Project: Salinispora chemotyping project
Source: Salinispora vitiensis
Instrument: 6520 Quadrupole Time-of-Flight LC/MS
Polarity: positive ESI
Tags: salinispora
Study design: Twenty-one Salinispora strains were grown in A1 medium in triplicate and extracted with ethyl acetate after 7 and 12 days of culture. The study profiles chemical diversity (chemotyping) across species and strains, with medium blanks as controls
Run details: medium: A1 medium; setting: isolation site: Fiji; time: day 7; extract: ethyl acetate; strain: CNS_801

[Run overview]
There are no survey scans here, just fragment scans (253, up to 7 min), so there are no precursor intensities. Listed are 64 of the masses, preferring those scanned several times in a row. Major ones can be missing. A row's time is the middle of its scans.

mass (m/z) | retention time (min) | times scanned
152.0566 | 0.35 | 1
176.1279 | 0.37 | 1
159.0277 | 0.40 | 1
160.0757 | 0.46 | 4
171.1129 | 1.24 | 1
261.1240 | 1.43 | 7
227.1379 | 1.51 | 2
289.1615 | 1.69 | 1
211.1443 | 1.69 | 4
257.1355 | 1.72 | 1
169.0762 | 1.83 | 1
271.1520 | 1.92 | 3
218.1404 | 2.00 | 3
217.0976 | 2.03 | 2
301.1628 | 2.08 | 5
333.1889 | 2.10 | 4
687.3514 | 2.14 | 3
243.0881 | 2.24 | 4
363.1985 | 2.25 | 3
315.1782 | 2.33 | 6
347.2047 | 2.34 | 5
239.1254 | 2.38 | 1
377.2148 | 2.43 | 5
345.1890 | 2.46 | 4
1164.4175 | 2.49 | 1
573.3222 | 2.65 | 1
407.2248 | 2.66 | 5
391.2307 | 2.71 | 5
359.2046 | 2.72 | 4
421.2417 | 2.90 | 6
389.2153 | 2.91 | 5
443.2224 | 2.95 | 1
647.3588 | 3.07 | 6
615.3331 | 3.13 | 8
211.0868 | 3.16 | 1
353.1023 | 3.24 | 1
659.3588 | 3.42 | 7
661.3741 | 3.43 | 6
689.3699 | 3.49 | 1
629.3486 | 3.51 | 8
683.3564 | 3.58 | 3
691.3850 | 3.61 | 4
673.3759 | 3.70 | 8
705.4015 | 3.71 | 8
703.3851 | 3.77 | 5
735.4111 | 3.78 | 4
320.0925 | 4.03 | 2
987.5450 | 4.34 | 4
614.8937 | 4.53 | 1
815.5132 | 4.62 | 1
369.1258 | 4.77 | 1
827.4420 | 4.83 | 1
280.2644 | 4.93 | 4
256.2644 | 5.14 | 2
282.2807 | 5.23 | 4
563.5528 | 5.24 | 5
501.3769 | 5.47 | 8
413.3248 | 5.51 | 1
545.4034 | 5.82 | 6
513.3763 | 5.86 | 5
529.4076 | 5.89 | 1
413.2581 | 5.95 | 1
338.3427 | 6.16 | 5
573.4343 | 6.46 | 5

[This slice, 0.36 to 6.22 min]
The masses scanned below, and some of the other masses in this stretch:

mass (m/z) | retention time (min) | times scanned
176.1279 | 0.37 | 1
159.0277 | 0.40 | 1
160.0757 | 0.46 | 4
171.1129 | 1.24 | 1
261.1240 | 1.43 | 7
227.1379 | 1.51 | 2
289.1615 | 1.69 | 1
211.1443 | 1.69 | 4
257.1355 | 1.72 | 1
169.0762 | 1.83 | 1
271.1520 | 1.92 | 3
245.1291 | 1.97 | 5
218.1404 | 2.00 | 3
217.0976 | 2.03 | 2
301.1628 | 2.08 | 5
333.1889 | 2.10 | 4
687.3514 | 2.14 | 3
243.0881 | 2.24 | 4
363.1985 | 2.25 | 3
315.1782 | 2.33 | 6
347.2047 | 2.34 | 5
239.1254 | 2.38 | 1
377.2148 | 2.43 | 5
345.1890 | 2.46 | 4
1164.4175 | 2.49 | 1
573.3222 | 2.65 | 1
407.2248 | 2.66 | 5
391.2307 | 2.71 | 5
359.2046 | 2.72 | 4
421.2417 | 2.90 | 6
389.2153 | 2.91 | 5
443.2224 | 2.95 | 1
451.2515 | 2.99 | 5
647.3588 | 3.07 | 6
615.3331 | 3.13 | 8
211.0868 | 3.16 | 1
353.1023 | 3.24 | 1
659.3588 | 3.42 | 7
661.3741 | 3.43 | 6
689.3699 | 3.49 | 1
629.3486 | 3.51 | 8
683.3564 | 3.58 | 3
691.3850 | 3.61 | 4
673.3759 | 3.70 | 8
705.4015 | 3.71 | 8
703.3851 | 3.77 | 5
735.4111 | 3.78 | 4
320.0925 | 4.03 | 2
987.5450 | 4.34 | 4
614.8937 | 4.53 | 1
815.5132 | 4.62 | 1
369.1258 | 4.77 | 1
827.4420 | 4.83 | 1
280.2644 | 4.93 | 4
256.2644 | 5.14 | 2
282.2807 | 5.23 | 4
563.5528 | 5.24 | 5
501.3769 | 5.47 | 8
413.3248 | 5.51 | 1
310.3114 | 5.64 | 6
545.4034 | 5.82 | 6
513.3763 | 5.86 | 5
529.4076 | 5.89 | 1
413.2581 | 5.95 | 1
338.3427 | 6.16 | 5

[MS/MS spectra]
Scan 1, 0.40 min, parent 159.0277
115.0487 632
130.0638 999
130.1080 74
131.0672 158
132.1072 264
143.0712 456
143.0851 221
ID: Best ion formula, uncertain: C5H4N4NaO+. Some main peaks are unassigned, so the spectrum may be mixed.

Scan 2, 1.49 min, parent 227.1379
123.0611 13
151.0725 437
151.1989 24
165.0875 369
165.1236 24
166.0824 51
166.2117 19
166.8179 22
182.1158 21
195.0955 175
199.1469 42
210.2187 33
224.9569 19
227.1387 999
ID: Best ion formula, uncertain: C11H19N2O3+. This scan alone may not settle the call.

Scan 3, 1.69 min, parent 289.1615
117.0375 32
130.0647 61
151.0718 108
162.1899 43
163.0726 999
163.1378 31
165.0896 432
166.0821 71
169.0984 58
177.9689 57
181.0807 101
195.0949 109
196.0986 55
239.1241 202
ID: Ion C10H21N6O4+, likely [M+H]+ of C10H20N6O4; structure open. Estimated probability 0.76. Likely class: Organooxygen compounds.
Fragment ions: 239.1241 C9H15N6O2+ | 166.0821 C4H12N3O4+ | 165.0896 C8H11N3O+• | 163.0726 C8H9N3O+•
Candidates for C10H20N6O4 [M+H]+, with the chance of each: COCNc1nc(NCOC)nc(N(CO)COC)n1 33% | COCN(CO)c1nc(N)nc(N(COC)COC)n1 23% | other 44%

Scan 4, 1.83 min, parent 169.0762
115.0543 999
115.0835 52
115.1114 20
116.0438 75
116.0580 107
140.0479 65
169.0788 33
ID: Ion C11H9N2+, likely [M+H]+ of C11H8N2; structure open. This scan alone may not settle the call. Estimated probability 0.92.
Fragment ions: 115.0543 C9H7+
Candidates for C11H8N2 [M+H]+, with the chance of each: Norharman, c1ccc2c(c1)[nH]c1cnccc12 16% | 5-Carboline, c1ccc2c(c1)[nH]c1ccncc12 6% | Carboline, c1ccc2c(c1)[nH]c1ncccc12 3% | other 75%

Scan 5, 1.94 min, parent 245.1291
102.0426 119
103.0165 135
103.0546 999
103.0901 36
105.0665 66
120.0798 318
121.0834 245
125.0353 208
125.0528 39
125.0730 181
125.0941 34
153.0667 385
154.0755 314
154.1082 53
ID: Ion formula C14H17N2O2+; adduct and structure open. Estimated probability 1.00. Likely class: Carboxylic acids and derivatives.
Fragment ions: 153.0667 C7H9N2O2+ | 125.0353 C5H5N2O2+ | 120.0798 C8H10N+ | 105.0665 C3H9N2O2+ | 103.0546 C8H7+

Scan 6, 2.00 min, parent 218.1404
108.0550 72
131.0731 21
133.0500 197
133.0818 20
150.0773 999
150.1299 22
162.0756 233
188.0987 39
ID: Ion C11H16N5+, likely [M+H]+ of C11H15N5; structure open. Estimated probability 0.96.
Fragment ions: 150.0773 C6H8N5+ | 133.0500 C6H5N4+ | 108.0550 C5H6N3+
Candidates for C11H15N5 [M+H]+, with the chance of each: 9-methyl-N-(3-methylbut-2-enyl)purin-6-amine, CC(C)=CCNc1ncnc2c1ncn2C 50% | CC(C)=CCNc1ncnc2c1cnn2C 7% | 7-methyl-N-(3-methylbut-2-enyl)purin-6-amine, CC(C)=CCNc1ncnc2ncn(C)c12 7% | other 36%

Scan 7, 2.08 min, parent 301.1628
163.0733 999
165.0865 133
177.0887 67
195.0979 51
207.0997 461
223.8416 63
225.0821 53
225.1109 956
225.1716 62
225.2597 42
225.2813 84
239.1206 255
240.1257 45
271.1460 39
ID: Ion C11H21N6O4+, likely [M+H]+ of C11H20N6O4; structure open. Estimated probability 0.91.
Fragment ions: 225.1109 C10H15N3O3+• | 195.0979 C7H11N6O+ | 165.0865 C5H13N2O4+ | 163.0733 C6H7N6+
Candidates, with the chance of each: COCNc1nc(N(CO)COC)nc(N(CO)COC)n1 as [M+H-H2O]+ 18% | COCNc1nc(NC(C)=O)nc(N(COC)COC)n1 as [M+H]+ 7% | COCN(CO)c1nc(NCO)nc(N(COC)COC)n1 as [M+H-H2O]+ 6% | COCNc1nc(N(C)COC)nc(N(C=O)COC)n1 as [M+H]+ 4% | other 65%

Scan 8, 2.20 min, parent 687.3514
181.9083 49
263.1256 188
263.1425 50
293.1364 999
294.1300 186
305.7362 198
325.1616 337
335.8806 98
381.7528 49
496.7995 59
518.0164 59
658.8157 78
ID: Best ion formula, uncertain: C24H48N12NaO10+. This ion alone may not settle the call. Estimated probability 0.68.

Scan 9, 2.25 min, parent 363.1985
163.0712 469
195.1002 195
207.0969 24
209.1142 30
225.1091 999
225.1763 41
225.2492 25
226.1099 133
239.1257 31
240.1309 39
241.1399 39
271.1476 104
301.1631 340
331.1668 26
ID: Ion C13H27N6O6+, likely [M+H]+ of C13H26N6O6; structure open. Estimated probability 0.78.
Fragment ions: 225.1091 C7H17N2O6+
Candidates for C13H26N6O6 [M+H]+, with the chance of each: COCN(CO)c1nc(N(CO)COC)nc(N(COC)COC)n1 51% | COCN(COC)c1nc(N(CO)CO)nc(N(COC)COC)n1 8% | other 41%

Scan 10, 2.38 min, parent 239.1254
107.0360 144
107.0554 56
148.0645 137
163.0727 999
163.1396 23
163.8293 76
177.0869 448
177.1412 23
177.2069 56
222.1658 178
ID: Unknown.

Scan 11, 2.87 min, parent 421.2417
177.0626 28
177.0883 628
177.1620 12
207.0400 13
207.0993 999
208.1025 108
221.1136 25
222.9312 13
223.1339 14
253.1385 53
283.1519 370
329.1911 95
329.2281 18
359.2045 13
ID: [M+H]+ of C16H32N6O7, probably COCOCN(COC)c1nc(N(COC)COC)nc(N(COC)COC)n1. Estimated probability 0.75. Likely class: Organonitrogen compounds.
Fragment ions: 329.1911 C13H25N6O4+ | 253.1385 C9H21N2O6+ | 207.0993 C8H11N6O+ | 177.0883 C7H9N6+
Candidates for C16H32N6O7 [M+H]+, with the chance of each: COCOCN(COC)c1nc(N(COC)COC)nc(N(COC)COC)n1 75% | other 25%

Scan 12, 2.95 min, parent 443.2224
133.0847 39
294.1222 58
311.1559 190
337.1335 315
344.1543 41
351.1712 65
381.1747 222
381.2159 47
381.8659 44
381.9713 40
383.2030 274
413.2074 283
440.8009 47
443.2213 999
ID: Elutes with scan 11, and the two masses fit one molecule, C16H32N6O7, as [M+H]+ there and [M+Na]+ here. So this ion is probably C16H32N6NaO7+.
Fragment ions: 443.2213 precursor | 381.1747 C15H26N4NaO6+
Candidates for C16H32N6O7 [M+Na]+, with the chance of each: COCOCN(COC)c1nc(N(COC)COC)nc(N(COC)COC)n1 22% | COCN(COC)c1nc(N(COC)COC)nc(N(COC)COCCO)n1 (in silico) 10% | other 68%

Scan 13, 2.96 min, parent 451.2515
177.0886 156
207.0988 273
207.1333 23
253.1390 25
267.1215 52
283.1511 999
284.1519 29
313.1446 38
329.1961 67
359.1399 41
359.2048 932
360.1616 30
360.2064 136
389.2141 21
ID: Best ion formula, uncertain: C17H35N6O8+. Estimated probability 0.57.
Fragment ions: 359.2048 C14H27N6O5+ | 283.1511 C10H23N2O7+ | 207.0988 C8H11N6O+ | 177.0886 C7H9N6+
Candidates for C17H34N6O8 [M+H]+, with the chance of each: COCOCN(COC)c1nc(N(COC)COC)nc(N(COC)COCOC)n1 17% | other 83%

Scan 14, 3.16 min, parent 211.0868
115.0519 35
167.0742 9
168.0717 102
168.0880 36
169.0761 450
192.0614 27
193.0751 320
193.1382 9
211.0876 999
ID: [M+H]+ of C13H10N2O, probably 1-acetyl beta carboline, CC(=O)c1nccc2c1[nH]c1ccccc12. Estimated probability 0.72.
Fragment ions: 211.0876 precursor | 193.0751 C13H9N2+ | 169.0761 C11H9N2+
Candidates for C13H10N2O [M+H]+, with the chance of each: 1-acetyl beta carboline, CC(=O)c1nccc2c1[nH]c1ccccc12 72% | 1-(3H-benzo[e]benzimidazol-2-yl)ethanone, CC(=O)c1nc2c(ccc3ccccc32)[nH]1 5% | other 23%

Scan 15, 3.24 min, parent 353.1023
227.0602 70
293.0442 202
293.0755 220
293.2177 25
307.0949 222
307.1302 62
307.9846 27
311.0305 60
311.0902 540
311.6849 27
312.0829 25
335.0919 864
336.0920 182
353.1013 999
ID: [M+H]+ of C20H16O6; a weak lead is COc1cccc2c1C(=O)c1c(O)cc3c(c1C2=O)C(=O)CC(C)(O)C3 or something close to it. This scan alone may not settle the call. Estimated probability 0.54.
Fragment ions: 353.1013 precursor | 335.0919 C20H15O5+ | 311.0902 C18H15O5+ | 307.0949 C19H15O4+ | 293.0442 C17H9O5+
Candidates for C20H16O6 [M+H]+, with the chance of each: COc1cccc2c1C(=O)c1c(O)cc3c(c1C2=O)C(=O)CC(C)(O)C3 39% | CCC1(O)CC(=O)c2c(cc(O)c3c2C(=O)c2cccc(O)c2C3=O)C1 18% | other 43%

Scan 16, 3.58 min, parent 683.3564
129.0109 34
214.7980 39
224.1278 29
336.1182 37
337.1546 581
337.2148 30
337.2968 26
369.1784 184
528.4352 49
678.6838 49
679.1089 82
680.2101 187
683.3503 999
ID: Best ion formula, uncertain: C40H52NaO8+. This ion alone may not settle the call. Estimated probability 0.74.
Fragment ions: 683.3503 precursor | 337.1546 C23H22NaO+

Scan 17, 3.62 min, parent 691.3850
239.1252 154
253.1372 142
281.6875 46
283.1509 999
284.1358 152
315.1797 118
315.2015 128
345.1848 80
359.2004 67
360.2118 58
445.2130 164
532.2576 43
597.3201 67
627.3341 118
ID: Best ion formula, uncertain: C42H51N4O5+. This scan alone may not settle the call. Estimated probability 0.57.
Fragment ions: 627.3341 C40H43N4O3+ | 597.3201 C39H41N4O2+ | 532.2576 C34H34N3O3+ | 359.2004 C25H27O2+ | 345.1848 C24H25O2+ | 315.2015 C14H27N4O4+ | 315.1797 C17H23N4O2+ | 284.1358 C13H20N2O5+• | 283.1509 C13H21N3O4+• | 239.1252 C11H17N3O3+•
Candidates for C42H50N4O5 [M+H]+, with the chance of each: CCC12CC3CC4(CN5CCC67C(=C(C(=O)OC)CC8(CCOC48)C56)Nc4ccccc47)CN4c5ccccc5C5(CCN(CC(O)C1O)C25)C34 16% | other 84%

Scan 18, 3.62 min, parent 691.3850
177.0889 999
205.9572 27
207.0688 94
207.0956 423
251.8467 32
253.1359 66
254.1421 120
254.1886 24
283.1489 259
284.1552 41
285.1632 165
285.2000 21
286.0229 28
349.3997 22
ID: Best ion formula, uncertain: C42H51N4O5+. This scan alone may not settle the call. Estimated probability 0.60.
Fragment ions: 285.1632 C22H21+ | 283.1489 C22H19+ | 254.1421 C16H18N2O+• | 207.0956 C7H15N2O5+ | 177.0889 C9H11N3O+•
Candidates for C42H50N4O5 [M+H]+, with the chance of each: CCC12CC3CC4(CN5CCC67C(=C(C(=O)OC)CC8(CCOC48)C56)Nc4ccccc47)CN4c5ccccc5C5(CCN(CC(O)C1O)C25)C34 16% | other 84%

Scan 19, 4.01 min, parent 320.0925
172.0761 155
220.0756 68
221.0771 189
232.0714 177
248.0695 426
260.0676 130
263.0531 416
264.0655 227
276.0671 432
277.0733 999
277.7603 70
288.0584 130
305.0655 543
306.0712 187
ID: Ion formula C19H14NO4+; adduct and structure open. This scan alone may not settle the call. Estimated probability 0.95.
Fragment ions: 305.0655 C18H11NO4+• | 277.0733 C17H11NO3+• | 264.0655 C16H10NO3+ | 248.0695 C16H10NO2+ | 220.0756 C15H10NO+ | 172.0761 C11H10NO+

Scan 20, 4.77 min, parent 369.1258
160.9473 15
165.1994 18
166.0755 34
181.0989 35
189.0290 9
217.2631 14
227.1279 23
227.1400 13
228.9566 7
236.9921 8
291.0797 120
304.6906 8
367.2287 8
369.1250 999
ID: Best ion formula, uncertain: C21H22O4P+.

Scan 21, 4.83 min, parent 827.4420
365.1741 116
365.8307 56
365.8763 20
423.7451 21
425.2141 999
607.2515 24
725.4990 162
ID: Best ion formula, uncertain: C40H68NaO16+. Estimated probability 0.88.

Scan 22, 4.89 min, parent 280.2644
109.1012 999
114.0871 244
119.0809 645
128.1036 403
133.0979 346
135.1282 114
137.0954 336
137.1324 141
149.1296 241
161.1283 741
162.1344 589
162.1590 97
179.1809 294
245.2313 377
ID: Ion formula C18H34NO+; adduct and structure open. Some main peaks are unassigned, so the spectrum may be mixed.

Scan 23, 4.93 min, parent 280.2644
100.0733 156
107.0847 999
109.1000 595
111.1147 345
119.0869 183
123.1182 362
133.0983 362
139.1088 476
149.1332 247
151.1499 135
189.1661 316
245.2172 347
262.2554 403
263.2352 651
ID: Ion formula C18H34NO+; adduct and structure open.

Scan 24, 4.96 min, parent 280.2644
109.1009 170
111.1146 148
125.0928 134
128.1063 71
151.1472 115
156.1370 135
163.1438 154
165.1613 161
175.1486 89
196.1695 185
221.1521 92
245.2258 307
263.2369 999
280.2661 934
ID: Candidate ion formulas, none certain: C18H34NO+, score 0.85. If right, neutral C18H33NO, [M+H]+. Assuming C18H34NO+: assigned product ions: 263.2369 C18H31O+, 245.2258 C18H29+, 196.1695 C12H22NO+, 156.1370 C9H18NO+, 151.1472 C11H19+, 128.1063 C7H14NO+, 109.1009 C8H13+. Mass differences fit NH3 to 263.2369, H2O + NH3 to 245.2258.

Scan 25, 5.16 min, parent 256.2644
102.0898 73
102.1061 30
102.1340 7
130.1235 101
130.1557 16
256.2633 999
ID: Best ion formula, uncertain: C16H34NO+. This scan alone may not settle the call.

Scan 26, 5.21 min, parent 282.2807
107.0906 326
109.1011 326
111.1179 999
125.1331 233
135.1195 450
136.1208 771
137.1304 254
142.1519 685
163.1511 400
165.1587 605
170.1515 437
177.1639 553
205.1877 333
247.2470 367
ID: Best ion formula, uncertain: C18H36NO+. Some main peaks are unassigned, so the spectrum may be mixed.

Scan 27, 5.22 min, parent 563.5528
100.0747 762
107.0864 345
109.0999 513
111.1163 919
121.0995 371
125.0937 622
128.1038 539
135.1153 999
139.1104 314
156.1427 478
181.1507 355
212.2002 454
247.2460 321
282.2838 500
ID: Tentatively the lipid FA 18:1 amide (C18H35NO, [2M+H]+). This ion alone may not settle the call. Estimated probability 0.69.
Fragment ions: 212.2002 C13H26NO+ | 139.1104 C9H15O+ | 135.1153 C10H15+ | 111.1163 C8H15+ | 109.0999 C8H13+ | 107.0864 C8H11+ | 100.0747 C5H10NO+

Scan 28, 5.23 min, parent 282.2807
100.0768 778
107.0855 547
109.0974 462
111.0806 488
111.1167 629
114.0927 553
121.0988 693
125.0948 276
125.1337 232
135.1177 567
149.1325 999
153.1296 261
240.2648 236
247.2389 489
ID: Appears at about the same time as scan 27, and together they fit one molecule, C18H35NO, as [2M+H]+ there and [M+H]+ here. The ion is then C18H36NO+.

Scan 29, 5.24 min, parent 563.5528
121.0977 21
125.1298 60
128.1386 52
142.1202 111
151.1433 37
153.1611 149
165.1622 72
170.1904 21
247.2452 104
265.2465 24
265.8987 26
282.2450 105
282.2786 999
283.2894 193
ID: Best ion formula, uncertain: C36H71N2O2+. Estimated probability 0.61.
Fragment ions: 282.2786 C18H36NO+ | 165.1622 C12H21+

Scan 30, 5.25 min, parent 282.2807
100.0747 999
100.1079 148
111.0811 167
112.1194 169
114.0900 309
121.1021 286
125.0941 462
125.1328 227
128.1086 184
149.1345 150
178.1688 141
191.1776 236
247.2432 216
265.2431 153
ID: Comes out with scan 27, and the two masses fit one molecule, C18H35NO, as [2M+H]+ there and [M+H]+ here. The ion is then C18H36NO+.
Fragment ions: 247.2432 C18H31+ | 125.1328 C9H17+ | 121.1021 C9H13+ | 114.0900 C6H12NO+ | 111.0811 C7H11O+ | 100.0747 C5H10NO+

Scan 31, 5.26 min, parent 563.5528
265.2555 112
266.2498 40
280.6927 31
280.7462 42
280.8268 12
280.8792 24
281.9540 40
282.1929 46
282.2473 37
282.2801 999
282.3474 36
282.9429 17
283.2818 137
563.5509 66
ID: Ion formula C36H71N2O2+; adduct and structure open. This scan alone may not settle the call. Estimated probability 0.95.
Fragment ions: 563.5509 precursor | 282.2801 C18H36NO+

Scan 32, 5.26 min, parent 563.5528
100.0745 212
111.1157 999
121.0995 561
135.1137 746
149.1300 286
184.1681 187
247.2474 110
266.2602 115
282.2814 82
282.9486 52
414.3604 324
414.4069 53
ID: Ion formula C36H71N2O2+; adduct and structure open. This scan alone may not settle the call. Estimated probability 0.95.
Fragment ions: 184.1681 C11H22NO+ | 135.1137 C5H15N2O2+ | 111.1157 C8H15+ | 100.0745 C5H10NO+

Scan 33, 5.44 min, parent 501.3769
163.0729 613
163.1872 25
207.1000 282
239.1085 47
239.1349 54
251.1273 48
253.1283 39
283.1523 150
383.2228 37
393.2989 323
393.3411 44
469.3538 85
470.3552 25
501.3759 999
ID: Best ion formula, uncertain: C24H49N6O5+. Estimated probability 0.51.
Fragment ions: 501.3759 precursor | 393.3411 C19H45N4O4+ | 393.2989 C22H39N3O3+• | 283.1523 C15H23O5+ | 253.1283 C11H17N4O3+ | 239.1349 C7H19N4O5+ | 163.0729 C6H7N6+

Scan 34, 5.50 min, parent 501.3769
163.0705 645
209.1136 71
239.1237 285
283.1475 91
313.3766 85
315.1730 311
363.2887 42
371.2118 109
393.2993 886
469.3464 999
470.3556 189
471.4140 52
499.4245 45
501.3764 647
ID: Best ion formula, uncertain: C24H49N6O5+. Estimated probability 0.51.
Fragment ions: 501.3764 precursor | 470.3556 C23H46N6O4+• | 469.3464 C23H45N6O4+ | 393.2993 C22H39N3O3+• | 239.1237 C9H15N6O2+ | 163.0705 C5H11N2O4+

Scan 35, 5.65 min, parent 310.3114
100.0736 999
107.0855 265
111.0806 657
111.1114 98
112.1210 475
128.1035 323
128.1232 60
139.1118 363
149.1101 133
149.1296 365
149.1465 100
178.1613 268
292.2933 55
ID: Best ion formula, uncertain: C20H40NO+. Some main peaks are unassigned, so the spectrum may be mixed.

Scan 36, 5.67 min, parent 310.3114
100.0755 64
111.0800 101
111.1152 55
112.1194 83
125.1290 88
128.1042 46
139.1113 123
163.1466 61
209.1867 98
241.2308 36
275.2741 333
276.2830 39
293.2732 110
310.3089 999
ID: Tentatively the lipid FA 20:1 amide (C20H39NO, [M+H]+). Estimated probability 0.51.
Fragment ions: 310.3089 precursor | 275.2741 C20H35+ | 163.1466 C12H19+ | 139.1113 C9H15O+ | 111.0800 C7H11O+ | 100.0755 C5H10NO+

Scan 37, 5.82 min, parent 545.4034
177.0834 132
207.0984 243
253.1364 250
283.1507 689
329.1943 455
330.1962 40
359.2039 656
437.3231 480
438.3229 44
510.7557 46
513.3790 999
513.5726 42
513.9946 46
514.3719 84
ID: Ion C26H53N6O6+, likely [M+H]+ of C26H52N6O6; structure open. Estimated probability 0.76.
Fragment ions: 359.2039 C14H27N6O5+ | 283.1507 C11H19N6O3+
Candidates for C26H52N6O6 [M+H]+, with the chance of each: CCCCCCCCCCCCOCN(COC)c1nc(N(COC)COC)nc(N(COC)COC)n1 (in silico) 21% | other 79%

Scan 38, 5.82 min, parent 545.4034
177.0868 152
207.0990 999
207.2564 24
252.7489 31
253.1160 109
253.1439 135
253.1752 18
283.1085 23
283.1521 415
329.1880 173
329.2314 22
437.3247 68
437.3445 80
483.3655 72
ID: Ion C26H53N6O6+, likely [M+H]+ of C26H52N6O6; structure open. Estimated probability 0.79.
Fragment ions: 483.3655 C24H47N6O4+ | 207.0990 C8H11N6O+
Candidates for C26H52N6O6 [M+H]+, with the chance of each: CCCCCCCCCCCCOCN(COC)c1nc(N(COC)COC)nc(N(COC)COC)n1 (in silico) 22% | other 78%

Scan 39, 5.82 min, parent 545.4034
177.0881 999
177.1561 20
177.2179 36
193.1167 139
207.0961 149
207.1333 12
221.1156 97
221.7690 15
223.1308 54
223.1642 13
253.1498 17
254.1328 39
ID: Best ion formula, uncertain: C26H53N6O6+. This scan alone may not settle the call. Estimated probability 0.78.
Fragment ions: 177.0881 C7H9N6+

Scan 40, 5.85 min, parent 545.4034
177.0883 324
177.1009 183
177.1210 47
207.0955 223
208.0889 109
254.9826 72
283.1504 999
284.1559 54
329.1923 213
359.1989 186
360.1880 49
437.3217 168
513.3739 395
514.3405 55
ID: Ion C26H53N6O6+, likely [M+H]+ of C26H52N6O6; structure open. This scan alone may not settle the call. Estimated probability 0.75.
Fragment ions: 513.3739 C25H49N6O5+ | 360.1880 C14H26N5O6+ | 329.1923 C13H25N6O4+ | 283.1504 C11H19N6O3+ | 208.0889 C15H12O+• | 177.0883 C7H9N6+
Candidates for C26H52N6O6 [M+H]+, with the chance of each: CCCCCCCCCCCCOCN(COC)c1nc(N(COC)COC)nc(N(COC)COC)n1 (in silico) 16% | other 84%

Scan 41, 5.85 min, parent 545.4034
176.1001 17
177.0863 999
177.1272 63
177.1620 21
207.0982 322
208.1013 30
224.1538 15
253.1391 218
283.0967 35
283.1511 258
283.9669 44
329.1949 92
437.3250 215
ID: Ion C26H53N6O6+, likely [M+H]+ of C26H52N6O6; structure open. This scan alone may not settle the call. Estimated probability 0.75.
Fragment ions: 437.3250 C24H43N3O4+• | 283.1511 C11H19N6O3+ | 177.1272 C12H17O+ | 177.0863 C6H13N2O4+
Candidates for C26H52N6O6 [M+H]+, with the chance of each: CCCCCCCCCCCCOCN(COC)c1nc(N(COC)COC)nc(N(COC)COC)n1 (in silico) 16% | other 84%

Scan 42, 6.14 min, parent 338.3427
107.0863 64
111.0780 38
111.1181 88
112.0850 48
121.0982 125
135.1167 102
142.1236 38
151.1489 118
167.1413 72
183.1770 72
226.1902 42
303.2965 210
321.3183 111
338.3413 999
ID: Ion C22H44NO+, likely [M+H]+ of C22H43NO; structure open.

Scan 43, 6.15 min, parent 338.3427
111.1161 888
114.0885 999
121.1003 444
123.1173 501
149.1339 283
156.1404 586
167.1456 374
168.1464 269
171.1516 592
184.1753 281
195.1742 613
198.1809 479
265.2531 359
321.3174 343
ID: Best ion formula, uncertain: C22H44NO+. Some main peaks are unassigned, so the spectrum may be mixed.

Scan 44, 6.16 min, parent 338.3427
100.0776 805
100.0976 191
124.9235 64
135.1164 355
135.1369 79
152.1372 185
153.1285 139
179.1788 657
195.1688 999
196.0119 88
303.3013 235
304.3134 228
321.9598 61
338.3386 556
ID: Ion formula C22H44NO+; adduct and structure open. This scan alone may not settle the call. Some main peaks are unassigned, so the spectrum may be mixed.

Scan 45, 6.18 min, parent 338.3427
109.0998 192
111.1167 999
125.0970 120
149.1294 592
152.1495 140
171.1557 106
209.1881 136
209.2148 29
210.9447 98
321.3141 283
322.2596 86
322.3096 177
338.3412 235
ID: Ion C22H44NO+, likely [M+H]+ of C22H43NO; structure open. Estimated probability 0.77.
Fragment ions: 338.3412 precursor | 322.3096 C21H40NO+ | 321.3141 C22H41O+ | 209.1881 C14H25O+ | 125.0970 C8H13O+ | 111.1167 C8H15+ | 109.0998 C8H13+

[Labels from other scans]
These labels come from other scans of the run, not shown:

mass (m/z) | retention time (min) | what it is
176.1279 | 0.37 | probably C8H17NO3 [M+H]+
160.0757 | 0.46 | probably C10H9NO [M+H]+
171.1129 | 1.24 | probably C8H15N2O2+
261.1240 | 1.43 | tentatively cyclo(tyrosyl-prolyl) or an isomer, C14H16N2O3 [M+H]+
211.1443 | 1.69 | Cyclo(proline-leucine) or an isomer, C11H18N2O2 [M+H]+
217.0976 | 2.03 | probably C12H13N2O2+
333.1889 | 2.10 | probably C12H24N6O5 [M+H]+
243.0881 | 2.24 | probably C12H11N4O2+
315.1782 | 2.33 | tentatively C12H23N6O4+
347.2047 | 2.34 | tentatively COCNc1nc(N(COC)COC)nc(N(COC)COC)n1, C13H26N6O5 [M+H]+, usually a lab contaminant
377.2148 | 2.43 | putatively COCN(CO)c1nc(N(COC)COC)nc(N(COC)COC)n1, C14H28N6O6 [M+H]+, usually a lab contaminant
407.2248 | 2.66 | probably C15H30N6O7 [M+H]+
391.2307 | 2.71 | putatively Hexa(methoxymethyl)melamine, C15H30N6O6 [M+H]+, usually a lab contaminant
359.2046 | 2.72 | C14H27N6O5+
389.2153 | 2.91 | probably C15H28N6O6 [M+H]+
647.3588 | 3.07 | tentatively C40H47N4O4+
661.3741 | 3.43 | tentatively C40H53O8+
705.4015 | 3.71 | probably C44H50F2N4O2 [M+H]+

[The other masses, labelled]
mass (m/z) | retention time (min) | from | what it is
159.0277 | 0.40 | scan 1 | tentatively C5H4N4NaO+ (the spectrum may be mixed)
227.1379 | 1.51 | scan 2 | tentatively C11H19N2O3+
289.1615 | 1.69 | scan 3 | probably C10H20N6O4 [M+H]+
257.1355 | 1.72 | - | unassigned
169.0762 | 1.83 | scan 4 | probably C11H8N2 [M+H]+
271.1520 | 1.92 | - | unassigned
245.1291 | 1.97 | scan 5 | C14H17N2O2+
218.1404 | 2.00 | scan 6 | probably C11H15N5 [M+H]+
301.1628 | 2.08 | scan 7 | probably C11H20N6O4 [M+H]+
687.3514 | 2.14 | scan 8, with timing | probably [2M+Na]+ of the molecule that gives 333.1889 (C12H24N6O5)
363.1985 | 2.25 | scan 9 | probably C13H26N6O6 [M+H]+
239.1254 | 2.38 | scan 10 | unassigned
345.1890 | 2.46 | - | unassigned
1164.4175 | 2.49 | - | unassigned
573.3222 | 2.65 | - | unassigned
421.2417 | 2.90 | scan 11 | likely COCOCN(COC)c1nc(N(COC)COC)nc(N(COC)COC)n1, C16H32N6O7 [M+H]+, usually a lab contaminant
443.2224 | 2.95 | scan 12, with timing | probably [M+Na]+ of the molecule that gives 421.2417 (likely COCOCN(COC)c1nc(N(COC)COC)nc(N(COC)COC)n1), usually a lab contaminant
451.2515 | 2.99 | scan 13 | tentatively C17H35N6O8+
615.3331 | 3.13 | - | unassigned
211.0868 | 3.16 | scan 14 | likely 1-acetyl beta carboline, C13H10N2O [M+H]+
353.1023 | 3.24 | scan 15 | tentatively COc1cccc2c1C(=O)c1c(O)cc3c(c1C2=O)C(=O)CC(C)(O)C3 or an isomer, C20H16O6 [M+H]+
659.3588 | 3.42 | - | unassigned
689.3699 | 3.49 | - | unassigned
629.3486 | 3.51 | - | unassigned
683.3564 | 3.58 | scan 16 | tentatively C40H52NaO8+
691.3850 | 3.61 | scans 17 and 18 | tentatively C42H51N4O5+
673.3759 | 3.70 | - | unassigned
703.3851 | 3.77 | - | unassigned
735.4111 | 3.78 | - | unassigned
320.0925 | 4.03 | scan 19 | probably C19H14NO4+
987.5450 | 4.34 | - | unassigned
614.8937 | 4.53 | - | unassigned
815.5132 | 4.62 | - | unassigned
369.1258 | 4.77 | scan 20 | tentatively C21H22O4P+
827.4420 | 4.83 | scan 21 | tentatively C40H68NaO16+
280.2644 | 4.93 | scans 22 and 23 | probably C18H34NO+ (the spectrum may be mixed)
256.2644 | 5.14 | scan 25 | tentatively C16H34NO+
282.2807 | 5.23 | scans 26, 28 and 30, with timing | probably [M+H]+ of the molecule that gives 563.5528 (tentatively FA 18:1 amide), usually a lab contaminant
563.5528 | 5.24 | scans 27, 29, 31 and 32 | tentatively FA 18:1 amide, C18H35NO [2M+H]+, usually a lab contaminant
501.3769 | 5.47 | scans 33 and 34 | tentatively C24H49N6O5+
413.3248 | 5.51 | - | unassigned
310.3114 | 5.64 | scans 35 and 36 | tentatively FA 20:1 amide, C20H39NO [M+H]+
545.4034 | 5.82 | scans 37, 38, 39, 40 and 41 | probably C26H52N6O6 [M+H]+
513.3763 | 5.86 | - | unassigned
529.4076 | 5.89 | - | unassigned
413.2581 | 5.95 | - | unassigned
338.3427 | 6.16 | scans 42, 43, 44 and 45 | probably C22H43NO [M+H]+

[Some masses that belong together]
- At 2.10 min, 2 masses probably come from one molecule, C12H24N6O5: 333.1889 [M+H]+ and 687.3514 [2M+Na]+.
- At 2.90 min, 2 masses probably come from one molecule, likely COCOCN(COC)c1nc(N(COC)COC)nc(N(COC)COC)n1 (C16H32N6O7), usually a lab contaminant: 421.2417 [M+H]+ and 443.2224 [M+Na]+.
- At 5.24 min, 2 masses probably come from one molecule, tentatively FA 18:1 amide (C18H35NO), usually a lab contaminant: 563.5528 [2M+H]+ and 282.2807 [M+H]+.